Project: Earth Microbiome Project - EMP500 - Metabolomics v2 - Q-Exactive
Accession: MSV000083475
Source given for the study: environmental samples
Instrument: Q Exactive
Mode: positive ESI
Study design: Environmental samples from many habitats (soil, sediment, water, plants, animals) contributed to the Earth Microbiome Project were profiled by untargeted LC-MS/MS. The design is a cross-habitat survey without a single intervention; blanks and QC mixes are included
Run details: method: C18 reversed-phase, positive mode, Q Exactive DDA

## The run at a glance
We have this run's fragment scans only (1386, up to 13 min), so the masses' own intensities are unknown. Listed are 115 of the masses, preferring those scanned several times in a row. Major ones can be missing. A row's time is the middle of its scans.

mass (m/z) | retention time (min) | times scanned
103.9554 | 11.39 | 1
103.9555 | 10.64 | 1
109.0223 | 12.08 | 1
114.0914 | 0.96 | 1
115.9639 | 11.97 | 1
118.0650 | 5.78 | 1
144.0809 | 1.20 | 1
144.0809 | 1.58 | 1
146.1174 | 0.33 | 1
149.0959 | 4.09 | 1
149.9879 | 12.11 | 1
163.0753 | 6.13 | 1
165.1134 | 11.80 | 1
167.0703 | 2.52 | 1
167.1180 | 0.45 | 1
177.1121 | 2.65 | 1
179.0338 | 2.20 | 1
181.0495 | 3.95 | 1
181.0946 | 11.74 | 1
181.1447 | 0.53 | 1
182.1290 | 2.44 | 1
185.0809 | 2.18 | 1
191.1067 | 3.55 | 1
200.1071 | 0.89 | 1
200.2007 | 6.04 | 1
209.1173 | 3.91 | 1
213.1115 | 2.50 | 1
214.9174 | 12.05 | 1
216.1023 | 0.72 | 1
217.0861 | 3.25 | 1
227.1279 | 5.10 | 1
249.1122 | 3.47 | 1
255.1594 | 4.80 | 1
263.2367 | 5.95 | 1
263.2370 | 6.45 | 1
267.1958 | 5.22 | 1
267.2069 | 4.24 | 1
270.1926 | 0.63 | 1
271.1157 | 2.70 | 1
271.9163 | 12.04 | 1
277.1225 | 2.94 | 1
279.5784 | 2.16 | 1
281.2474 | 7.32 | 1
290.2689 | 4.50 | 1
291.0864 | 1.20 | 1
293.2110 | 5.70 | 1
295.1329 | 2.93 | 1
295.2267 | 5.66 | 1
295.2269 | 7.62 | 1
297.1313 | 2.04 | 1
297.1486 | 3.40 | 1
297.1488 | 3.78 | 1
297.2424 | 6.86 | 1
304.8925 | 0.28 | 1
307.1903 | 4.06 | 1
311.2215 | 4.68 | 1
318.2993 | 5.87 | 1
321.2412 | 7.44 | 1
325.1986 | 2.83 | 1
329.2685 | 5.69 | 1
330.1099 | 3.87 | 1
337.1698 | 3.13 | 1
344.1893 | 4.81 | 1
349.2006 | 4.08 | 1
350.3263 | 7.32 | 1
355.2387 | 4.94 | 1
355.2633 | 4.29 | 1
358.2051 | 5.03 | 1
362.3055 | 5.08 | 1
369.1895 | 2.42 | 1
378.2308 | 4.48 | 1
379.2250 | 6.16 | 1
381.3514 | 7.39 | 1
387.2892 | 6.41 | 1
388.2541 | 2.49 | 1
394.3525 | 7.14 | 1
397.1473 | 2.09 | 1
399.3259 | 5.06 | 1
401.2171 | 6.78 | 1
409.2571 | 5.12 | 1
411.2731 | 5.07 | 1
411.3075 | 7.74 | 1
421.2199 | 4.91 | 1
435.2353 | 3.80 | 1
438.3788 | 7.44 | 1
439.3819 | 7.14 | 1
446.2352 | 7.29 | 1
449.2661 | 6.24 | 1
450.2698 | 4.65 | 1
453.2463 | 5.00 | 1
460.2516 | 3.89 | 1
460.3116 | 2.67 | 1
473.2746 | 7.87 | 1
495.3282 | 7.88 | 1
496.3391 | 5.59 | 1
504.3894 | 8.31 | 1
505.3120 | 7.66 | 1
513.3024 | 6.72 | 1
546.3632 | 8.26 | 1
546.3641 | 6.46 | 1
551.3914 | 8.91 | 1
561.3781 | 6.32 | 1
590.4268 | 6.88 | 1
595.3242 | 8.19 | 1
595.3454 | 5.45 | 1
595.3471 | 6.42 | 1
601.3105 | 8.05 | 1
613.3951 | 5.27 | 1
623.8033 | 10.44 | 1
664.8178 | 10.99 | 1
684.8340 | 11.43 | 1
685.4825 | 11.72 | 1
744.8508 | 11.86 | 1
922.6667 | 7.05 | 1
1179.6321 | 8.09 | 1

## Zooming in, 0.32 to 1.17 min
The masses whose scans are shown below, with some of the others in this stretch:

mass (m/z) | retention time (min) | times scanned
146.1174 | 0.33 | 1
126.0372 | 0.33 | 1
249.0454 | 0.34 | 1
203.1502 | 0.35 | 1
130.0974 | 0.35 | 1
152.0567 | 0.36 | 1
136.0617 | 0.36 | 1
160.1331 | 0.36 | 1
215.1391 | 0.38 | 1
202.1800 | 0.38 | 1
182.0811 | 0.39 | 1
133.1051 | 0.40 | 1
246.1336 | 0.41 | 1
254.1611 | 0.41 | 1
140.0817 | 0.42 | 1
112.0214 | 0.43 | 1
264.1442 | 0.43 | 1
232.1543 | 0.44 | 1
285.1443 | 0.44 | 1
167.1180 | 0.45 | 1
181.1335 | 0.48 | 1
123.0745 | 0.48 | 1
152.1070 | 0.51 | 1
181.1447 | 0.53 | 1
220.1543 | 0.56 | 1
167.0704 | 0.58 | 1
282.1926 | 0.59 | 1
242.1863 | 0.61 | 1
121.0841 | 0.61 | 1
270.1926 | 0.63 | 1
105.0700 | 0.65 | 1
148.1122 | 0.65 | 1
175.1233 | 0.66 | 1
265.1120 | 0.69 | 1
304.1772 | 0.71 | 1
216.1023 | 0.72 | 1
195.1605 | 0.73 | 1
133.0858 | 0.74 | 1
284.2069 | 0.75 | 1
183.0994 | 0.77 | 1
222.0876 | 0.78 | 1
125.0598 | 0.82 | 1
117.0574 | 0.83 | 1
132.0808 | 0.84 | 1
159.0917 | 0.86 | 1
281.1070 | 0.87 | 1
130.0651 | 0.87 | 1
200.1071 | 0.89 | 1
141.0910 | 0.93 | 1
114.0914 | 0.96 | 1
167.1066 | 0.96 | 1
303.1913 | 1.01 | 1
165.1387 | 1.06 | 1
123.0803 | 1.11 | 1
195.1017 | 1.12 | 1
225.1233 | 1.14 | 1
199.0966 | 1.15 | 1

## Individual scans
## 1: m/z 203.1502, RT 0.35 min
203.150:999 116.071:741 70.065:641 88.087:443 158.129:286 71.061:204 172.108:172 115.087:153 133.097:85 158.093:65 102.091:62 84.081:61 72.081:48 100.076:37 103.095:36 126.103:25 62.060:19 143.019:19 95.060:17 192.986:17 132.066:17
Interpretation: [M+H]+ of C8H18N4O2; best candidate, uncertain: Symmetric dimethylarginine, CN=C(NC)NCCCC(N)C(=O)O. Estimated probability 0.52. Class: Carboxylic acids and derivatives.
Ranked candidates for C8H18N4O2 [M+H]+: 0.52 Symmetric dimethylarginine, CN=C(NC)NCCCC(N)C(=O)O | 0.12 N,N-dimethylarginine, [H]N=C(NCCCC(N)C(=O)O)N(C)C | 0.36 none of these
Peak assignments: 203.150 C8H19N4O2+ (precursor) | 172.108 C7H14N3O2+ (loss of CH5N) | 158.129 C7H16N3O+ (loss of CH3NO) | 158.093 C6H12N3O2+ (loss of C2H7N) | 133.097 C5H13N2O2+ (loss of C3H6N2) | 116.071 C5H10NO2+ (loss of C3H9N3) | 115.087 C5H11N2O+ (loss of C3H8N2O) | 102.091 C5H12NO+ | 100.076 C5H10NO+ | 88.087 C3H10N3+ | 84.081 C5H10N+ | 72.081 C4H10N+ | 71.061 C3H7N2+ | 70.065 C4H8N+

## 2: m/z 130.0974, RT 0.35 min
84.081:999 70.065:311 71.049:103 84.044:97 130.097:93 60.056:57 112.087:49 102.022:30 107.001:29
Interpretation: Composition C5H12N3O+; not identified further. May be an in-source fragment.

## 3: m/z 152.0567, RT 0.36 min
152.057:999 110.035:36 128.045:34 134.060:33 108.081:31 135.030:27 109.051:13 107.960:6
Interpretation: Composition C5H6N5O+; not identified further.

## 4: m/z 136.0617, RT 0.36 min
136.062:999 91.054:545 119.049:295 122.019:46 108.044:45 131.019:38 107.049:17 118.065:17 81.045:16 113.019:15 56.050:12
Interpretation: Composition C5H6N5+; not identified further.

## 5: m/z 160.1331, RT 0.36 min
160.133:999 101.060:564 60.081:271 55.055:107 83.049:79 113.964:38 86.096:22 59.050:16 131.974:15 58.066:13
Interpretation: Composition C8H18NO2+; not identified further. Estimated probability 1.00.
Peak assignments: 160.133 C8H18NO2+ (precursor) | 101.060 C5H9O2+ (loss of C3H9N) | 83.049 C5H7O+ | 60.081 C3H10N+ | 55.055 C4H7+

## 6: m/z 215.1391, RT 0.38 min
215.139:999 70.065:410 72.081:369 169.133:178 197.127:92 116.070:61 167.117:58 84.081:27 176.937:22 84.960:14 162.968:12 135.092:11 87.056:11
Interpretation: C10H19N2O3+; most likely C10H18N2O3 as [M+H]+. No structure assigned. Estimated probability 0.94. Class: Carboxylic acids and derivatives.
Peak assignments: 215.139 C10H19N2O3+ (precursor) | 169.133 C9H17N2O+ (loss of CH2O2) | 167.117 C9H15N2O+ (loss of CH4O2) | 116.070 C5H10NO2+ (loss of C5H9NO) | 84.081 C5H10N+ | 72.081 C4H10N+ | 70.065 C4H8N+

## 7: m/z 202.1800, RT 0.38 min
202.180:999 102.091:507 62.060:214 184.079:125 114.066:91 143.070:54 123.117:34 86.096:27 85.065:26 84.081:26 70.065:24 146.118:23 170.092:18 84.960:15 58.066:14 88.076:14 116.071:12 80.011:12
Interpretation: [M+H]+ of C11H23NO2. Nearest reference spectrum 4-Hydroxy-1-(2-hydroxyethyl)-2,2,6,6-tetramethylpiperidine, CC1(C)CC(O)CC(C)(C)N1CCO; the fit is partial, so an isomer is as likely.
Peak assignments: 202.180 C11H24NO2+ (precursor) | 146.118 C7H16NO2+ (loss of C4H8) | 123.117 C9H15+ | 102.091 C5H12NO+ | 88.076 C4H10NO+ | 85.065 C5H9O+ | 84.081 C5H10N+ | 62.060 C2H8NO+

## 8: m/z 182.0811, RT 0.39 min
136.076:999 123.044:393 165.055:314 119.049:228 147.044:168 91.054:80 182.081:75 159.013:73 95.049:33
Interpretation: Level 2: Tyrosine | C9H11NO3 | [M+H]+ | NC(Cc1ccc(O)cc1)C(=O)O. (Organic acids and derivatives / Carboxylic acids and derivatives).
Peak assignments: 182.081 C9H12NO3+ (precursor) | 165.055 C9H9O3+ (loss of NH3) | 147.044 C9H7O2+ (loss of H2O + NH3) | 136.076 C8H10NO+ (loss of CH2O2) | 123.044 C7H7O2+ (loss of C2H5NO) | 119.049 C8H7O+ (loss of CH5NO2) | 95.049 C6H7O+ (loss of C3H5NO2) | 91.054 C7H7+ (loss of C2H5NO3)

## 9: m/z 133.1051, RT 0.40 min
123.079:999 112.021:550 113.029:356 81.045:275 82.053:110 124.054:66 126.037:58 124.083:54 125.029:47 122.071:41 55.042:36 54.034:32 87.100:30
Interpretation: Best ion formula, uncertain: C6H14NO2+. What was isolated is the M+1 isotope of that ion.

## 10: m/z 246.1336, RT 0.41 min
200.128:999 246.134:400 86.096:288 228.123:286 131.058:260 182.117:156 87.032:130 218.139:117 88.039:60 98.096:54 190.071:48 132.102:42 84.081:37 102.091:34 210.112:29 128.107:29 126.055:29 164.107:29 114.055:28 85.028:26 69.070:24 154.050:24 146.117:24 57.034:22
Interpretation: Composition C11H20NO5+; not identified further. Estimated probability 1.00. Class: Carboxylic acids and derivatives.
Peak assignments: 246.134 C11H20NO5+ (precursor) | 228.123 C11H18NO4+ (loss of H2O) | 218.139 C10H20NO4+ (loss of CO) | 200.128 C10H18NO3+ (loss of CH2O2) | 190.071 C7H12NO5+ (loss of C4H8) | 182.117 C10H16NO2+ (loss of CH2O2 + H2O) | 132.102 C6H14NO2+ | 98.096 C6H12N+ | 88.039 C3H6NO2+ | 86.096 C5H12N+

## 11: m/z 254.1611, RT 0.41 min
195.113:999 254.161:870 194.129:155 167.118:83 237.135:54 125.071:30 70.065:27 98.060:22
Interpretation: [M+H]+ of C11H19N5O2; a weak lead is Verpacamide A, NC(N)=NCCCC1NC(=O)C2CCCN2C1=O or something close to it. Estimated probability 0.60. Class: Carboxylic acids and derivatives.
Peak assignments: 254.161 C11H20N5O2+ (precursor) | 237.135 C11H17N4O2+ (loss of NH3) | 195.113 C10H15N2O2+ (loss of CH5N3) | 194.129 C10H16N3O+ (loss of CH4N2O) | 167.118 C9H15N2O+ (loss of C2H5N3O)

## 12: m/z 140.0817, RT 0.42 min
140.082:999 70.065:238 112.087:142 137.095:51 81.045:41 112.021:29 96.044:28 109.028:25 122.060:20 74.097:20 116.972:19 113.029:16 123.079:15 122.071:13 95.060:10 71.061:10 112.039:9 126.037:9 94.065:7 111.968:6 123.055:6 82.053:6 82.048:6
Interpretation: C6H10N3O+; most likely C6H9N3O as [M+H]+. No structure assigned. Estimated probability 0.85.
Peak assignments: 140.082 C6H10N3O+ (precursor) | 122.071 C6H8N3+ (loss of H2O) | 112.087 C5H10N3+ (loss of CO) | 96.044 C5H6NO+ (loss of CH4N2) | 95.060 C5H7N2+ (loss of CH3NO) | 81.045 C4H5N2+ (loss of C2H5NO) | 71.061 C3H7N2+ (loss of C3H3NO) | 70.065 C4H8N+ (loss of C2H2N2O)

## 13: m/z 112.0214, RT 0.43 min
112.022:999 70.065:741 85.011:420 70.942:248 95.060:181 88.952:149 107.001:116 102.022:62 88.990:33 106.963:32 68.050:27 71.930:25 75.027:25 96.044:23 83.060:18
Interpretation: Best ion formula, uncertain: C5H6NS+. May be an in-source fragment.

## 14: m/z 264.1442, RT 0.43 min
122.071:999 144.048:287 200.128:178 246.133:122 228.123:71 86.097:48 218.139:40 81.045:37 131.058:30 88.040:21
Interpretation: Best ion formula, uncertain: C11H22NO6+.

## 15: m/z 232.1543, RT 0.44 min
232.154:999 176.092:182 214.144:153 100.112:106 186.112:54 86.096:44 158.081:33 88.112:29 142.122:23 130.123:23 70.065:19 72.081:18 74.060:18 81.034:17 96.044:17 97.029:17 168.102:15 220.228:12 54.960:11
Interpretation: Composition C11H22NO4+; not identified further. Estimated probability 0.99.
Peak assignments: 232.154 C11H22NO4+ (precursor) | 214.144 C11H20NO3+ (loss of H2O) | 186.112 C9H16NO3+ (loss of C2H6O) | 176.092 C7H14NO4+ (loss of C4H8) | 168.102 C9H14NO2+ | 158.081 C7H12NO3+ (loss of C4H10O) | 142.122 C8H16NO+ (loss of C3H6O3) | 130.123 C7H16NO+ | 100.112 C6H14N+ | 97.029 C5H5O2+ | 96.044 C5H6NO+ | 88.112 C5H14N+ | 86.096 C5H12N+ | 81.034 C5H5O+ | 74.060 C3H8NO+ | 72.081 C4H10N+ | 70.065 C4H8N+

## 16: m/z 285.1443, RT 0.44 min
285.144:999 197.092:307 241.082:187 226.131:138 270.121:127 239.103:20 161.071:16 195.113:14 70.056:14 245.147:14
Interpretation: C13H20N2O5, seen as [M+H]+. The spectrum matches Palythene, CC=CNC1=C(OC)C(=NCC(=O)O)CC(O)(CO)C1 (MSI level 2). The spectrum does not separate it from CCC=NC1=C(OC)C(=NCC(=O)O)CC(O)(CO)C1. Belongs to Organic acids and derivatives / Carboxylic acids and derivatives.
Peak assignments: 285.144 C13H21N2O5+ (precursor) | 270.121 C12H18N2O5+• | 241.082 C10H13N2O5+ (loss of C3H8) | 239.103 C11H15N2O4+ (loss of C2H6O) | 226.131 C11H18N2O3+• | 197.092 C9H13N2O3+ (loss of C4H8O2) | 195.113 C10H15N2O2+ (loss of C3H6O3)

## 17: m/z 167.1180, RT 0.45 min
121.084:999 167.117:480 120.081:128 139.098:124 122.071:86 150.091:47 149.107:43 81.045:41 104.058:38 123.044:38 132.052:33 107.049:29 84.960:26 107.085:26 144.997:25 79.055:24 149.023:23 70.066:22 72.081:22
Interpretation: Best ion formula, uncertain: C9H15N2O+.

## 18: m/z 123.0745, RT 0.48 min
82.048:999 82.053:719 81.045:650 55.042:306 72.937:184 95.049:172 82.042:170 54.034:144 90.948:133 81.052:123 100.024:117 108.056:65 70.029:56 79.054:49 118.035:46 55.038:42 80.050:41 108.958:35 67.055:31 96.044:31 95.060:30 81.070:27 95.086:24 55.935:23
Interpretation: Composition C6H8N3+; not identified further. What was isolated is the M+1 isotope of that ion.

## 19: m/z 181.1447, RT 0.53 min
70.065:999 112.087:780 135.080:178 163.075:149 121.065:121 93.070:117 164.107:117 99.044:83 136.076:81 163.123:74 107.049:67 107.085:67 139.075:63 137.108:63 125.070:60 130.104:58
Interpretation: C9H17N4+; most likely C9H16N4 as [M+H]+. No structure assigned. A better scan would help confirm this. Estimated probability 0.90.
Peak assignments: 137.108 C8H13N2+ (loss of CH4N2) | 112.087 C5H10N3+ (loss of C4H7N) | 93.070 C7H9+ (loss of C2H8N4) | 70.065 C4H8N+

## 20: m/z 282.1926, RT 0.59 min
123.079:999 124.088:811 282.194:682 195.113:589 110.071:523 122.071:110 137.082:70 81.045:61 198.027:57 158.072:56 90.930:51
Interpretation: Tentative formulas, best first: C13H24N5O2+ 0.65. If right, neutral C13H23N5O2, [M+H]+. If C13H24N5O2+: assigned product ions: 195.113 C10H15N2O2+, 137.082 C6H9N4+, 122.071 C6H8N3+, 110.071 C5H8N3+, 81.045 C4H5N2+.

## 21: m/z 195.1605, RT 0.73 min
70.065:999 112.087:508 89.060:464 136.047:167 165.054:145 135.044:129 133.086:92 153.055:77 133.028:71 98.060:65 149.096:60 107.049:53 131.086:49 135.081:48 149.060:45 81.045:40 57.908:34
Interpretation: Composition C10H19N4+; not identified further. A better scan would help confirm this. Estimated probability 0.97.
Peak assignments: 112.087 C5H10N3+ (loss of C5H9N) | 81.045 C4H5N2+ | 70.065 C4H8N+

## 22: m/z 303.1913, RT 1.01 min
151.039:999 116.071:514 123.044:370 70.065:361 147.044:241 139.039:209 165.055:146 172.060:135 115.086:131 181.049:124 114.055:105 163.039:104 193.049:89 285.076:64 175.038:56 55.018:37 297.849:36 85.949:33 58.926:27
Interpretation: Low-mass fragments fit 172.060 C7H10NO4+, 139.039 C7H7O3+, 123.044 C7H7O2+, 116.071 C5H10NO2+, 115.086 C5H11N2O+, 114.055 C5H8NO2+, 70.065 C4H8N+.

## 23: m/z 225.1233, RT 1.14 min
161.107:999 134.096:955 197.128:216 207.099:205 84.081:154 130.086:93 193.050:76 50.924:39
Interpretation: [M+H]+ of C11H16N2O3; best candidate, uncertain: 2-amino-6-(2-formylpyrrol-1-yl)hexanoic acid, NC(CCCCn1cccc1C=O)C(=O)O. Estimated probability 0.52. Class: Carboxylic acids and derivatives.
Ranked candidates for C11H16N2O3 [M+H]+: 0.52 2-amino-6-(2-formylpyrrol-1-yl)hexanoic acid, NC(CCCCn1cccc1C=O)C(=O)O | 0.48 none of these
Peak assignments: 197.128 C10H17N2O2+ (loss of CO) | 161.107 C10H13N2+ (loss of CH2O2 + H2O) | 134.096 C9H12N+ (loss of C2H5NO3) | 130.086 C6H12NO2+ (loss of C5H5NO) | 84.081 C5H10N+

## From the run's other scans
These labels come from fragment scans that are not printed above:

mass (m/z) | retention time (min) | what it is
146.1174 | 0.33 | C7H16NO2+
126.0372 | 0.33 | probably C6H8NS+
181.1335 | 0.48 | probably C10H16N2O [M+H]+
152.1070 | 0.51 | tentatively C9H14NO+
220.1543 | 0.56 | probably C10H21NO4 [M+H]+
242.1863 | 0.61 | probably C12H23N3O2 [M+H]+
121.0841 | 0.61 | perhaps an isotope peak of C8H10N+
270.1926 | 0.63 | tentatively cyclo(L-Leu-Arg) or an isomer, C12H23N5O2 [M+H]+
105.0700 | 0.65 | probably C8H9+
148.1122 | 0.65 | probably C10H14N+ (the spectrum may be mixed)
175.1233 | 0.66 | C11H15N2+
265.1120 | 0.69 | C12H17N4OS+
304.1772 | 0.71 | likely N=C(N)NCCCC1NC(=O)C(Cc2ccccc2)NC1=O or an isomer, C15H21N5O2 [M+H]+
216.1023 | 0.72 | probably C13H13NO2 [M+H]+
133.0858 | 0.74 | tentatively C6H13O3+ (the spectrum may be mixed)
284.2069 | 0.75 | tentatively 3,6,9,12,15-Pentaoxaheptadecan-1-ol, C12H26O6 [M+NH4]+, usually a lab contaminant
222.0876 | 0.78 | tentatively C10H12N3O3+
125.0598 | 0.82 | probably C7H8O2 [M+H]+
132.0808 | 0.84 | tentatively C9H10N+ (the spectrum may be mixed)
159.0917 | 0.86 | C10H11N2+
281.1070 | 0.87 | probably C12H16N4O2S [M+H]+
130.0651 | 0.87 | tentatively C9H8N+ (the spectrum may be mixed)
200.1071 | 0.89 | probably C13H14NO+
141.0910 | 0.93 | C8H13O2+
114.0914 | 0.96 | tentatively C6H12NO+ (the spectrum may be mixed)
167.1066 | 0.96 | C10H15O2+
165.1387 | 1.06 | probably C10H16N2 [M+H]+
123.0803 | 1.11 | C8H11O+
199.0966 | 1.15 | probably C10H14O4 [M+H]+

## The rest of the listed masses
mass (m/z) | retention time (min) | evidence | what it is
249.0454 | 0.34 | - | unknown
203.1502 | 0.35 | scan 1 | tentatively Symmetric dimethylarginine, C8H18N4O2 [M+H]+
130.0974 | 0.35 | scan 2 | probably C5H12N3O+
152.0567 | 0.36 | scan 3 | probably C5H6N5O+
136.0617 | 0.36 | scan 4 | probably C5H6N5+
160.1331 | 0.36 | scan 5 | C8H18NO2+
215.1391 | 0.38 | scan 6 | probably C10H18N2O3 [M+H]+
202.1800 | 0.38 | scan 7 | tentatively 4-Hydroxy-1-(2-hydroxyethyl)-2,2,6,6-tetramethylpiperidine or an isomer, C11H23NO2 [M+H]+, usually a lab contaminant
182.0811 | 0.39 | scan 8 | putatively Tyrosine, C9H11NO3 [M+H]+
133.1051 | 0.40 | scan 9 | perhaps an isotope peak of C6H14NO2+
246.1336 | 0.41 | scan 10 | C11H20NO5+
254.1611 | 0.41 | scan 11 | tentatively Verpacamide A or an isomer, C11H19N5O2 [M+H]+
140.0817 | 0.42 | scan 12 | probably C6H9N3O [M+H]+
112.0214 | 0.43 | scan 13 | tentatively C5H6NS+
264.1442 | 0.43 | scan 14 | tentatively C11H22NO6+
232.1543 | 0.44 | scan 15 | C11H22NO4+
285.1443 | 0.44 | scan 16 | putatively Palythene or an isomer, C13H20N2O5 [M+H]+
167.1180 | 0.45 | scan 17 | tentatively C9H15N2O+
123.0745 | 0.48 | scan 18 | perhaps an isotope peak of C6H8N3+
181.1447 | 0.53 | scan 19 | probably C9H16N4 [M+H]+
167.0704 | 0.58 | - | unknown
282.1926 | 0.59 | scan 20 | unknown
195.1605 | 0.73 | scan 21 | probably C10H19N4+
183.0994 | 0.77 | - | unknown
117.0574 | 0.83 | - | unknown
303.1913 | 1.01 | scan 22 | unknown
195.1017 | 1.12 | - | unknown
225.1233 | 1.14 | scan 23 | tentatively 2-amino-6-(2-formylpyrrol-1-yl)hexanoic acid, C11H16N2O3 [M+H]+